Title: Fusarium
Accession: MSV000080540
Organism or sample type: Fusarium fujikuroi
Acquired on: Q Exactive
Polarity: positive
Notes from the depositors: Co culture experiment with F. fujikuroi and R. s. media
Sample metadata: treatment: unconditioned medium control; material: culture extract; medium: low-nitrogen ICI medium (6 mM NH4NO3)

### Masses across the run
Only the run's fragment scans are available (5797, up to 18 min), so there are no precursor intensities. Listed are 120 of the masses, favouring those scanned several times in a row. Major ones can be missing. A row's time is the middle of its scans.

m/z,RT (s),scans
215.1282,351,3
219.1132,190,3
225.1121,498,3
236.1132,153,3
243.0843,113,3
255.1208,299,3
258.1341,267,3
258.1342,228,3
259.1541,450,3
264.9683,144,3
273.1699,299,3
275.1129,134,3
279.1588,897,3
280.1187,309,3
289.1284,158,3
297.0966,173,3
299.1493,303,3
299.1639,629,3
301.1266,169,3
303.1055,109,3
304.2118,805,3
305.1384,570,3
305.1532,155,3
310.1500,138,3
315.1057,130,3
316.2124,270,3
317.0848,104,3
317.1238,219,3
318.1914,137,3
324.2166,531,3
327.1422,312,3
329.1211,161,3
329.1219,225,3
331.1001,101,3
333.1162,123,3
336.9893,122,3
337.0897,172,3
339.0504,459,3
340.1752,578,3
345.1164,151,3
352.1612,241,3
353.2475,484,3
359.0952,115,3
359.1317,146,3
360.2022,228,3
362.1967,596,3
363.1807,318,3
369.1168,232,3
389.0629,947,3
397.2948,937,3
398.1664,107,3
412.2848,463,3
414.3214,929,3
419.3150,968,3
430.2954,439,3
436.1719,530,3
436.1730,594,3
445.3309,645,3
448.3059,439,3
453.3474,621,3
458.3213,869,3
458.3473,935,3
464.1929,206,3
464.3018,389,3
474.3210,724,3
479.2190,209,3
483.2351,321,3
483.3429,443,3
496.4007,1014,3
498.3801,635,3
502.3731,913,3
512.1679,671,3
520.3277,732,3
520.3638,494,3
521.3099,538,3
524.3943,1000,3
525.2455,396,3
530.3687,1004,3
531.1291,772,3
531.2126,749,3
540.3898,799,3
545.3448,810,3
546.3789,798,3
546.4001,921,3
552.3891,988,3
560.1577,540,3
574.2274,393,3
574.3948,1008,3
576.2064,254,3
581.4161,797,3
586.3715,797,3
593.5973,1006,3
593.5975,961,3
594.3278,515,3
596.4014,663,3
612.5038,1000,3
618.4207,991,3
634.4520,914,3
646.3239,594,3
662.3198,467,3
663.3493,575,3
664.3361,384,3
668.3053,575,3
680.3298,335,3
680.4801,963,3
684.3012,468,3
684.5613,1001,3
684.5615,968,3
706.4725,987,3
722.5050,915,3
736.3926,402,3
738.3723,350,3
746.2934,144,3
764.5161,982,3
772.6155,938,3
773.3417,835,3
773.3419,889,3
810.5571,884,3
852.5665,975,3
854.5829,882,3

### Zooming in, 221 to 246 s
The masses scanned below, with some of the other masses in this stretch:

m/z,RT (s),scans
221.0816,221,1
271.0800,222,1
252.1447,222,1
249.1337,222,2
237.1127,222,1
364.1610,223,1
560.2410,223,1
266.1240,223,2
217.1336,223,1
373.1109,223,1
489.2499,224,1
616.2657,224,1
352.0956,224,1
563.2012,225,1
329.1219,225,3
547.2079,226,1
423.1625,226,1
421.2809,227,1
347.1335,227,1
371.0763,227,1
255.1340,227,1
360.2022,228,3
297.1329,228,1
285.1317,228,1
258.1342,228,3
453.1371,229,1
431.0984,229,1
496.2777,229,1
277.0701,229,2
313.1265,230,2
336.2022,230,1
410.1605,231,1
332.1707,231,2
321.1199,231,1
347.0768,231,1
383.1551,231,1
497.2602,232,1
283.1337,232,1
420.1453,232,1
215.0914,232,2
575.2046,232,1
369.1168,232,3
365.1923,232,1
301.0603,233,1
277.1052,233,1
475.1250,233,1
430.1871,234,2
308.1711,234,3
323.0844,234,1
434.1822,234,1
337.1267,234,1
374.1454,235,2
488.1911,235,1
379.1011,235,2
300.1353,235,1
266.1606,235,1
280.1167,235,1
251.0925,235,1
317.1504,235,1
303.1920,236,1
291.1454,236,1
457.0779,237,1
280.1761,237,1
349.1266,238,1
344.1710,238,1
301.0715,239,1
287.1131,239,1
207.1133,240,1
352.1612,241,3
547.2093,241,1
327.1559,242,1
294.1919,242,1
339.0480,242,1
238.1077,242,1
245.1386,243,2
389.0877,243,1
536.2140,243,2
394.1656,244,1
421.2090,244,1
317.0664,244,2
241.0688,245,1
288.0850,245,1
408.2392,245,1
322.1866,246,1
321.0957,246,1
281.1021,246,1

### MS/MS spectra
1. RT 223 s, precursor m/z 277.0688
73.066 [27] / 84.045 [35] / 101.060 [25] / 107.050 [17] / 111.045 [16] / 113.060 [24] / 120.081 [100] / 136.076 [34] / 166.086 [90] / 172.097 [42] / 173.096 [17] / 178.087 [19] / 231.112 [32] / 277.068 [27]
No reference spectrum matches. No confident formula. Low-mass fragments fit 107.050 C7H7O+, 101.060 C5H9O2+, 84.045 C4H6NO+, 73.066 C4H9O+. Commonly read as 84.045 (glutamate or glutamine fragment), though other structures fit.

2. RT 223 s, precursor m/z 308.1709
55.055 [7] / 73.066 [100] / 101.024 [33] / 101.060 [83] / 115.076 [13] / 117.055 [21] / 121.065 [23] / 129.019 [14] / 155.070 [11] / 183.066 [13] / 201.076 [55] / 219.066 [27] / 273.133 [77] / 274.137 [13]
Tentative composition C13H26NO7+.
Peak assignments:
  m/z 55.055 C4H7+
  m/z 73.066 C4H9O+
  m/z 101.024 C4H5O3+
  m/z 101.060 C5H9O2+
  m/z 115.076 C6H11O2+
  m/z 117.055 C5H9O3+
  m/z 121.065 C8H9O+
  m/z 129.019 C5H5O4+
  m/z 155.070 C8H11O3+
  m/z 273.133 C13H21O6+ loss of H2O + NH3

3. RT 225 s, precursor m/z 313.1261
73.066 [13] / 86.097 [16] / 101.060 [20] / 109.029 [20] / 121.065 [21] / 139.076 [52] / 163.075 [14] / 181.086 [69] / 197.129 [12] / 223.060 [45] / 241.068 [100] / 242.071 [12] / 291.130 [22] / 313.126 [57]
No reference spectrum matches. No confident formula. Low-mass fragments fit 101.060 C5H9O2+, 86.097 C5H12N+, 73.066 C4H9O+. Commonly read as 86.097 (leucine or isoleucine immonium), though other structures fit.

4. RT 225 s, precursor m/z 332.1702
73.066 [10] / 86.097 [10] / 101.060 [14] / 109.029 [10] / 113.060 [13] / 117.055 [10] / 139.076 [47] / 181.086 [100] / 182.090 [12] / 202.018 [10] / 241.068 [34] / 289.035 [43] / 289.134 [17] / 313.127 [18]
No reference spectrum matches. No confident formula. Low-mass fragments fit 117.055 C5H9O3+, 109.029 C6H5O2+, 101.060 C5H9O2+, 86.097 C5H12N+, 73.066 C4H9O+.

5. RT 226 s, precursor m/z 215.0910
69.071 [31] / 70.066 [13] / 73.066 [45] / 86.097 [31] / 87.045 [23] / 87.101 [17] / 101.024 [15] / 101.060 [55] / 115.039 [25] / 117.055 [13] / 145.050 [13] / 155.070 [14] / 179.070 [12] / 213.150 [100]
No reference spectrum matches. No confident formula. Precursor loses 2 H2O to 179.070, C2H4O2 to 155.070. Low-mass fragments fit 117.055 C5H9O3+, 115.039 C5H7O3+, 101.060 C5H9O2+, 101.024 C4H5O3+, 87.045 C4H7O2+, 73.066 C4H9O+, 70.066 C4H8N+, 69.071 C5H9+.

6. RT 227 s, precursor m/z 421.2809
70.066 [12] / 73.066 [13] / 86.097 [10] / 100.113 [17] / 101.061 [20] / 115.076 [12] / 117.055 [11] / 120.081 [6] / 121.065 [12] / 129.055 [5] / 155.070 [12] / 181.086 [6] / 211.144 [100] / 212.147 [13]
Tentative composition C22H37N4O4+. A better scan would help confirm this.
Peak assignments:
  m/z 70.066 C4H8N+
  m/z 73.066 C4H9O+
  m/z 86.097 C5H12N+
  m/z 100.113 C6H14N+
  m/z 101.061 C5H9O2+
  m/z 115.076 C6H11O2+
  m/z 117.055 C5H9O3+
  m/z 120.081 C8H10N+
  m/z 121.065 C8H9O+
  m/z 129.055 C6H9O3+
  m/z 155.070 C8H11O3+
  m/z 181.086 C10H13O3+
  m/z 211.144 C11H19N2O2+

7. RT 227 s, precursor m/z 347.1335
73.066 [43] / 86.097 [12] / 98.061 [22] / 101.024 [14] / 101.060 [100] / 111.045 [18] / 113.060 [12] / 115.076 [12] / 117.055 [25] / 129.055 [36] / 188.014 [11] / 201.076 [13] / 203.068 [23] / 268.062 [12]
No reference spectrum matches. Tentative formulas, best first: C16H19N4O5+, score 0.13. Precursor loses C6H10O4 to 201.076. Low-mass fragments fit 117.055 C5H9O3+, 113.060 C6H9O2+, 111.045 C6H7O2+, 101.060 C5H9O2+, 101.024 C4H5O3+, 98.061 C5H8NO+, 86.097 C5H12N+, 73.066 C4H9O+.

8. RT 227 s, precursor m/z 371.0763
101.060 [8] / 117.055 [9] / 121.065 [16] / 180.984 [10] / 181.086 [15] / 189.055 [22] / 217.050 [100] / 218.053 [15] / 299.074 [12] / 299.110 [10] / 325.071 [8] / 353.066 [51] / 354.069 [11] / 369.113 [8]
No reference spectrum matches. No confident formula. Precursor loses H2O to 353.066. Low-mass fragments fit 117.055 C5H9O3+, 101.060 C5H9O2+.

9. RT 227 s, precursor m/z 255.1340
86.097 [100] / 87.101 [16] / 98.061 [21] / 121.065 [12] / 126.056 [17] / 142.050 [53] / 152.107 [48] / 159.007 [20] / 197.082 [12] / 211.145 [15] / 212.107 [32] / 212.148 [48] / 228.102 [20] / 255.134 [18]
Tentative composition C12H19N2O4+. Likely class: Carboxylic acids and derivatives.
Peak assignments:
  m/z 86.097 C5H12N+
  m/z 98.061 C5H8NO+
  m/z 121.065 C8H9O+
  m/z 126.056 C6H8NO2+
  m/z 142.050 C6H8NO3+
  m/z 152.107 C9H14NO+
  m/z 197.082 C10H13O4+ loss of C2H6N2
  m/z 211.145 C11H19N2O2+ loss of CO2
  m/z 255.134 C12H19N2O4+ (precursor)

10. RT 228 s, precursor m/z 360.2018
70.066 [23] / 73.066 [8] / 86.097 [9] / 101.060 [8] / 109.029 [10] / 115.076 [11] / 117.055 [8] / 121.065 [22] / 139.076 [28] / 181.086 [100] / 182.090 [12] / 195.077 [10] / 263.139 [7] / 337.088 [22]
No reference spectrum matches. Tentative formulas, best first: C17H30NO7+, score 0.56. If C17H30NO7+: peaks explained: 181.086 C10H13O3+, 139.076 C8H11O2+, 121.065 C8H9O+, 117.055 C5H9O3+, 115.076 C6H11O2+, 109.029 C6H5O2+, 101.060 C5H9O2+, 73.066 C4H9O+.

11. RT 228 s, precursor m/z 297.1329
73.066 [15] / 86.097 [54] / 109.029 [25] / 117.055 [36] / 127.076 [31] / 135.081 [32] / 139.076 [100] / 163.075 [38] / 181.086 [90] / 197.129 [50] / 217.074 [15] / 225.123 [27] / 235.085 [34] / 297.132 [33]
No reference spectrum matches. No confident formula. Precursor loses C6H10O5 to 135.081. Low-mass fragments fit 117.055 C5H9O3+, 86.097 C5H12N+, 73.066 C4H9O+. Commonly read as 86.097 (leucine or isoleucine immonium), though other structures fit.

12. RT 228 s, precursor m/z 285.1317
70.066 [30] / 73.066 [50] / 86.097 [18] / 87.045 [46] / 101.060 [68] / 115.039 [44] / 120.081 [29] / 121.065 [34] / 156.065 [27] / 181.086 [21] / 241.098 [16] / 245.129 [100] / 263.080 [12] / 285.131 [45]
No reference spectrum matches. No confident formula. Low-mass fragments fit 120.081 C8H10N+, 115.039 C5H7O3+, 101.060 C5H9O2+, 87.045 C4H7O2+, 86.097 C5H12N+, 73.066 C4H9O+, 70.066 C4H8N+. Commonly read as 120.081 (phenylalanine immonium), 86.097 (leucine or isoleucine immonium), 70.066 (proline immonium), though other structures fit.

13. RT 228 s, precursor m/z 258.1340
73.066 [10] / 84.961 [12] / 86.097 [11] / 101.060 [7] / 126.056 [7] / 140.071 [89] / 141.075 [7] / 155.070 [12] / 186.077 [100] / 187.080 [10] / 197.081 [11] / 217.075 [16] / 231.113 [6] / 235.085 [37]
Tentative composition C12H20NO5+.
Peak assignments:
  m/z 73.066 C4H9O+
  m/z 86.097 C5H12N+
  m/z 101.060 C5H9O2+
  m/z 126.056 C6H8NO2+
  m/z 140.071 C7H10NO2+
  m/z 155.070 C8H11O3+
  m/z 186.077 C8H12NO4+ loss of C4H8O
  m/z 197.081 C10H13O4+ loss of C2H7NO

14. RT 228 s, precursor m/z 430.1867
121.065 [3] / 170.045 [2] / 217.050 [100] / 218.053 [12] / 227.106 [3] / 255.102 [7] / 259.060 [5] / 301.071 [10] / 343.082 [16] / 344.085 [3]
Tentative composition C23H28NO7+. A better scan would help confirm this.
Peak assignments:
  m/z 217.050 C12H9O4+
  m/z 255.102 C16H15O3+
  m/z 259.060 C14H11O5+
  m/z 301.071 C16H13O6+
  m/z 343.082 C18H15O7+ loss of C5H13N

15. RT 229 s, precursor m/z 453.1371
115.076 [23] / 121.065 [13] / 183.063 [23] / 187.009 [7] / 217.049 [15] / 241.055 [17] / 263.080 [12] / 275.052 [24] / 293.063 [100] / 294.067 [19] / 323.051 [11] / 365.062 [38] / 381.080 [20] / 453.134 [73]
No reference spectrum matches. No confident formula.

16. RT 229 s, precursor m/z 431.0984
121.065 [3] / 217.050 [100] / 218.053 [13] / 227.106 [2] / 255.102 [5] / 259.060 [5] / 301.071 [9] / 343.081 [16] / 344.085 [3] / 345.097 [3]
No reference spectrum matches. Tentative formulas, best first: C22H15N4O6+, score 0.09.

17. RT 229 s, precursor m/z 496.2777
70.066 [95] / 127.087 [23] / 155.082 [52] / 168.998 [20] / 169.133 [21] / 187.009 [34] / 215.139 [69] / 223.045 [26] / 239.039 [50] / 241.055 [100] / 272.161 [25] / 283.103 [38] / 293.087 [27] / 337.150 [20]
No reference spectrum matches. No confident formula. Low-mass fragments fit 70.066 C4H8N+. Commonly read as 70.066 (proline immonium), though other structures fit.

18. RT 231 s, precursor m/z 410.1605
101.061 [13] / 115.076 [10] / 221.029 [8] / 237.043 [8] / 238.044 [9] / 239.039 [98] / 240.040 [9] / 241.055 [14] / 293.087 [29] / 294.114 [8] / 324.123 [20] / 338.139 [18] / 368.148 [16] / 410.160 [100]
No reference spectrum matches. No confident formula. Low-mass fragments fit 115.076 C6H11O2+, 101.061 C5H9O2+.

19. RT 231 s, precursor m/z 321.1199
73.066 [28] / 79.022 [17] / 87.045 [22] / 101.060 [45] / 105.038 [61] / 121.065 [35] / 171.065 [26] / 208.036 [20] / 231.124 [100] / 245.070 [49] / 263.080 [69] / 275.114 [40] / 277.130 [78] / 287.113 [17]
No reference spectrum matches. Tentative formulas, best first: C14H17N4O5+, score 0.24. Low-mass fragments fit 101.060 C5H9O2+, 87.045 C4H7O2+, 73.066 C4H9O+.

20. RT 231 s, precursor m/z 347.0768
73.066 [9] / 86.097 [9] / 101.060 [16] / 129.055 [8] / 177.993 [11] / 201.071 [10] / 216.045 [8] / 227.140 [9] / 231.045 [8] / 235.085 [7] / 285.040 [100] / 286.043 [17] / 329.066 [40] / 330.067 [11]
Tentative composition C17H15O8+.
Peak assignments:
  m/z 101.060 C5H9O2+
  m/z 129.055 C6H9O3+
  m/z 201.071 C16H9+
  m/z 285.040 C15H9O6+ loss of C2H6O2
  m/z 329.066 C17H13O7+ loss of H2O

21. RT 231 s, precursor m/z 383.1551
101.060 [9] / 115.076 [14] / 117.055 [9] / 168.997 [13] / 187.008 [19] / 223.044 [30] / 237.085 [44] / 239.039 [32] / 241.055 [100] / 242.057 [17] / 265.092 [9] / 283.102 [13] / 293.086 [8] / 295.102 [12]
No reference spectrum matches. No confident formula. Low-mass fragments fit 117.055 C5H9O3+, 101.060 C5H9O2+.

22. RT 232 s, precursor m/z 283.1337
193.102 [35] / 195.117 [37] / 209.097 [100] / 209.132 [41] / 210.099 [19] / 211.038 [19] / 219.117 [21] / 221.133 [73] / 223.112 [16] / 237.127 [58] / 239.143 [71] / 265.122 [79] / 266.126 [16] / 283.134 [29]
The ion is C18H19O3+.
Peak assignments:
  m/z 193.102 C15H13+ loss of C3H6O3
  m/z 195.117 C15H15+ loss of C3H4O3
  m/z 209.097 C15H13O+ loss of C3H6O2
  m/z 209.132 C16H17+ loss of C2H2O3
  m/z 219.117 C17H15+ loss of CH2O2 + H2O
  m/z 221.133 C17H17+ loss of CH2O3
  m/z 223.112 C16H15O+ loss of C2H4O2
  m/z 237.127 C17H17O+ loss of CH2O2
  m/z 239.143 C17H19O+ loss of CO2
  m/z 265.122 C18H17O2+ loss of H2O
  m/z 283.134 C18H19O3+ (precursor)

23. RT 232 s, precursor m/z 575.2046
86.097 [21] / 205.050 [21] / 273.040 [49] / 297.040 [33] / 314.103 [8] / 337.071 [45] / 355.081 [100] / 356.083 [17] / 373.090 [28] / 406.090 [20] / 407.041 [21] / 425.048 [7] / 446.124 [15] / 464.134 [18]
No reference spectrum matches. No confident formula. Low-mass fragments fit 86.097 C5H12N+. Commonly read as 86.097 (leucine or isoleucine immonium), though other structures fit.

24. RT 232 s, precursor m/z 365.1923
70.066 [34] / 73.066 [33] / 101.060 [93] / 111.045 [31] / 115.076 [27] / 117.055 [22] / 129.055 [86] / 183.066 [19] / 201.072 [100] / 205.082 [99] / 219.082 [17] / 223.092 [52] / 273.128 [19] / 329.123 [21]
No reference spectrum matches. No confident formula. Low-mass fragments fit 117.055 C5H9O3+, 115.076 C6H11O2+, 111.045 C6H7O2+, 101.060 C5H9O2+, 73.066 C4H9O+, 70.066 C4H8N+. Commonly read as 70.066 (proline immonium), though other structures fit.

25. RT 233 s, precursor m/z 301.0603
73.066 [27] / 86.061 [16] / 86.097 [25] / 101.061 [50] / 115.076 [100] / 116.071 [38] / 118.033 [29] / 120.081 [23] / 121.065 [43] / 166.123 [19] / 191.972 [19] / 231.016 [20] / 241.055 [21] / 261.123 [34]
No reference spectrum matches. Tentative formulas, best first: C10H13N4O5S+, score 0.18. Low-mass fragments fit 120.081 C8H10N+, 116.071 C5H10NO2+, 101.061 C5H9O2+, 86.097 C5H12N+, 86.061 C4H8NO+, 73.066 C4H9O+. Commonly read as 120.081 (phenylalanine immonium), 86.097 (leucine or isoleucine immonium), though other structures fit.

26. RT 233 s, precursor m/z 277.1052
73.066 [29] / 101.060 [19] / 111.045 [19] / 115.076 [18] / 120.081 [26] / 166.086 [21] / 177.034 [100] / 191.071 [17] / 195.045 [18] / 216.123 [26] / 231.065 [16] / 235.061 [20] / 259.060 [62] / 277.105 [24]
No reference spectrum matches. No confident formula. Precursor loses C2H6O to 231.065. Low-mass fragments fit 120.081 C8H10N+, 111.045 C6H7O2+, 101.060 C5H9O2+, 73.066 C4H9O+. Commonly read as 120.081 (phenylalanine immonium), though other structures fit.

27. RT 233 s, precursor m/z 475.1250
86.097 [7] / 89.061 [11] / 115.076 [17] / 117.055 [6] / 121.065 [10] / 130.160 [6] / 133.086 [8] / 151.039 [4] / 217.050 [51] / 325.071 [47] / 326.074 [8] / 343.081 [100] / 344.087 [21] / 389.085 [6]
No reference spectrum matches. No confident formula. Low-mass fragments fit 130.160 C8H20N+, 121.065 C8H9O+, 117.055 C5H9O3+, 89.061 C4H9O2+, 86.097 C5H12N+.

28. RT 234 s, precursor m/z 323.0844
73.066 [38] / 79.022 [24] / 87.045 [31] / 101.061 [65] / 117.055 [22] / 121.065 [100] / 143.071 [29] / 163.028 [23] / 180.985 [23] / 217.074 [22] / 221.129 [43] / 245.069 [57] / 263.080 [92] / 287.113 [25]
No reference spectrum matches. No confident formula. Low-mass fragments fit 117.055 C5H9O3+, 101.061 C5H9O2+, 87.045 C4H7O2+, 73.066 C4H9O+.

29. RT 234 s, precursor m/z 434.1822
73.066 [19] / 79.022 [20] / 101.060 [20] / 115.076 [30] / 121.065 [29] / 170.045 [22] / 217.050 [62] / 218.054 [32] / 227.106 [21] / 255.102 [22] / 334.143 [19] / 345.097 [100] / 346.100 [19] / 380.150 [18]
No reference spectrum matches. No confident formula. Low-mass fragments fit 121.065 C8H9O+, 101.060 C5H9O2+, 73.066 C4H9O+.

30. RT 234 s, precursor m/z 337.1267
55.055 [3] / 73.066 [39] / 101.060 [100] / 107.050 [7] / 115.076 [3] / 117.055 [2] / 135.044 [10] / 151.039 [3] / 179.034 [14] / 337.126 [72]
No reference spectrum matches. Tentative formulas, best first: C15H22NaO7+, score 0.10. Low-mass fragments fit 107.050 C7H7O+, 101.060 C5H9O2+, 73.066 C4H9O+.

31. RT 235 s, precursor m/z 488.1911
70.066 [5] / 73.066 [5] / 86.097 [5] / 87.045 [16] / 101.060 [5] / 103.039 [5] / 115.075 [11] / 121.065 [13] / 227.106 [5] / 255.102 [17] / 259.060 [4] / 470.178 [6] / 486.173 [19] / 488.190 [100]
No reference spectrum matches. Tentative formulas, best first: C18H35NO12P+, score 0.35. Low-mass fragments fit 103.039 C4H7O3+, 101.060 C5H9O2+, 87.045 C4H7O2+, 86.097 C5H12N+, 73.066 C4H9O+, 70.066 C4H8N+. Commonly read as 86.097 (leucine or isoleucine immonium), 70.066 (proline immonium), though other structures fit.

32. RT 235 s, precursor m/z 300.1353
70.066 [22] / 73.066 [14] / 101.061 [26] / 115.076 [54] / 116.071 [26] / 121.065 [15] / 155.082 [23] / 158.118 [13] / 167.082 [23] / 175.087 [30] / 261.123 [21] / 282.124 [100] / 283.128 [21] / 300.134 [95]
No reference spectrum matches. Tentative formulas, best first: C16H18N3O3+, score 0.47. Low-mass fragments fit 121.065 C8H9O+, 116.071 C5H10NO2+, 101.061 C5H9O2+, 73.066 C4H9O+, 70.066 C4H8N+. Commonly read as 70.066 (proline immonium), though other structures fit.

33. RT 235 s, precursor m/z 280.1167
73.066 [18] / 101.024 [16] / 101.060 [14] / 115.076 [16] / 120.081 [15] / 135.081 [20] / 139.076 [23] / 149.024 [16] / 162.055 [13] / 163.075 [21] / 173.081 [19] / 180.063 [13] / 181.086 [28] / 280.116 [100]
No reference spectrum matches. Tentative formulas, best first: C14H18NO5+, score 0.32. Low-mass fragments fit 120.081 C8H10N+, 115.076 C6H11O2+, 101.060 C5H9O2+, 101.024 C4H5O3+, 73.066 C4H9O+. Commonly read as 120.081 (phenylalanine immonium), though other structures fit.

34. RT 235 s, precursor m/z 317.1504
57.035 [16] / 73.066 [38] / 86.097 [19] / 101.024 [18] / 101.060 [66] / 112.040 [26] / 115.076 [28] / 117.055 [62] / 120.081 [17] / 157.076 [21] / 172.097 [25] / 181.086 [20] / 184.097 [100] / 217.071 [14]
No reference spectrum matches. Tentative formulas, best first: C17H21N2O4+, score 0.25. Low-mass fragments fit 157.076 C10H9N2+, 120.081 C8H10N+, 117.055 C5H9O3+, 112.040 C5H6NO2+, 101.060 C5H9O2+, 101.024 C4H5O3+, 86.097 C5H12N+, 73.066 C4H9O+, 57.035 C3H5O+. Commonly read as 120.081 (phenylalanine immonium), 86.097 (leucine or isoleucine immonium), though other structures fit.

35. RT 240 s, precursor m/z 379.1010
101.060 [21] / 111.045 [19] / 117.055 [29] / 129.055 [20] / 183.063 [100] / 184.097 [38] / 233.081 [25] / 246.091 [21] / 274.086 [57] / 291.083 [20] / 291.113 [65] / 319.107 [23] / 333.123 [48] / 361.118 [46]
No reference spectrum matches. No confident formula. Low-mass fragments fit 117.055 C5H9O3+, 111.045 C6H7O2+, 101.060 C5H9O2+.

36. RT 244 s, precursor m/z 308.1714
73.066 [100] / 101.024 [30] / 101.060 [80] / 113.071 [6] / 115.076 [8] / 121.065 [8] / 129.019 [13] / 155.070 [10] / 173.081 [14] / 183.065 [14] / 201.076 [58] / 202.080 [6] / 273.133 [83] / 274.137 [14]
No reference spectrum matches. Tentative formulas, best first: C13H26NO7+, score 0.13. Low-mass fragments fit 113.071 C5H9N2O+, 101.060 C5H9O2+, 101.024 C4H5O3+, 73.066 C4H9O+.

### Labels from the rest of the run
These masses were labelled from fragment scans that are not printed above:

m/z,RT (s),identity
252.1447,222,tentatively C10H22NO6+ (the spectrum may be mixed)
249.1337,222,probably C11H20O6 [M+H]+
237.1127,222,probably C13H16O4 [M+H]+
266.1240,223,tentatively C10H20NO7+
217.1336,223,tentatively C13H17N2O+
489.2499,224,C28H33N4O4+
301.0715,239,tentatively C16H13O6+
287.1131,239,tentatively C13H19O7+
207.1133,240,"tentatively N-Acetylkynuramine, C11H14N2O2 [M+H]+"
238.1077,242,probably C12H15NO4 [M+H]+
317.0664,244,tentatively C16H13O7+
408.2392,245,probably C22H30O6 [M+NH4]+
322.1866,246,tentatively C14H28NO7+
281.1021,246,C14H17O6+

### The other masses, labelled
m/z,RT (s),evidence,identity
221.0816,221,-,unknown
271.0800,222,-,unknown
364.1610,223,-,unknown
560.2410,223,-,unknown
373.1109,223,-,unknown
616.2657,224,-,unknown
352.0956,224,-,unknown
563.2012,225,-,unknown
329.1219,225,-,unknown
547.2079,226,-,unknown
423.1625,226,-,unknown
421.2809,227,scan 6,tentatively C22H37N4O4+
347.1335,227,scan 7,unknown
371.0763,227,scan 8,unknown
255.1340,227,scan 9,tentatively C12H19N2O4+
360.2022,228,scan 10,unknown
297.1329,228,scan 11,unknown
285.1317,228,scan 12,unknown
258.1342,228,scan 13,tentatively C12H20NO5+
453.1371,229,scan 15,unknown
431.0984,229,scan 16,unknown
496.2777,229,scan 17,unknown
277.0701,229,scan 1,unknown
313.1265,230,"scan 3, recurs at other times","unknown (perhaps background, or a peak's tail)"
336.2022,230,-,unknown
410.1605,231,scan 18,unknown
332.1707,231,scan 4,unknown
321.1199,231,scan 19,unknown
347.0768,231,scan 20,tentatively C17H15O8+
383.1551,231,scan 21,unknown
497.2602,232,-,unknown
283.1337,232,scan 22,C18H19O3+
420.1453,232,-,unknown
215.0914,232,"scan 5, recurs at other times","unknown (perhaps background, or a peak's tail)"
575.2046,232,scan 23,unknown
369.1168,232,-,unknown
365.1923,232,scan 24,unknown
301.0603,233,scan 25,unknown
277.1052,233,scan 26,unknown
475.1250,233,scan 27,unknown
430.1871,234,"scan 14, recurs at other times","tentatively C23H28NO7+ (perhaps background, or a peak's tail)"
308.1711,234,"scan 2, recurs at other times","tentatively C13H26NO7+ (perhaps background, or a peak's tail)"
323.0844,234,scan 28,unknown
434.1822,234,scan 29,unknown
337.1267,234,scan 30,unknown
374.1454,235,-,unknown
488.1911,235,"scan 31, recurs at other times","unknown (perhaps background, or a peak's tail)"
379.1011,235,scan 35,unknown
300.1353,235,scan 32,unknown
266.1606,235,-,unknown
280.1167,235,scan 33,unknown
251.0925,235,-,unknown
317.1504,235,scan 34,unknown
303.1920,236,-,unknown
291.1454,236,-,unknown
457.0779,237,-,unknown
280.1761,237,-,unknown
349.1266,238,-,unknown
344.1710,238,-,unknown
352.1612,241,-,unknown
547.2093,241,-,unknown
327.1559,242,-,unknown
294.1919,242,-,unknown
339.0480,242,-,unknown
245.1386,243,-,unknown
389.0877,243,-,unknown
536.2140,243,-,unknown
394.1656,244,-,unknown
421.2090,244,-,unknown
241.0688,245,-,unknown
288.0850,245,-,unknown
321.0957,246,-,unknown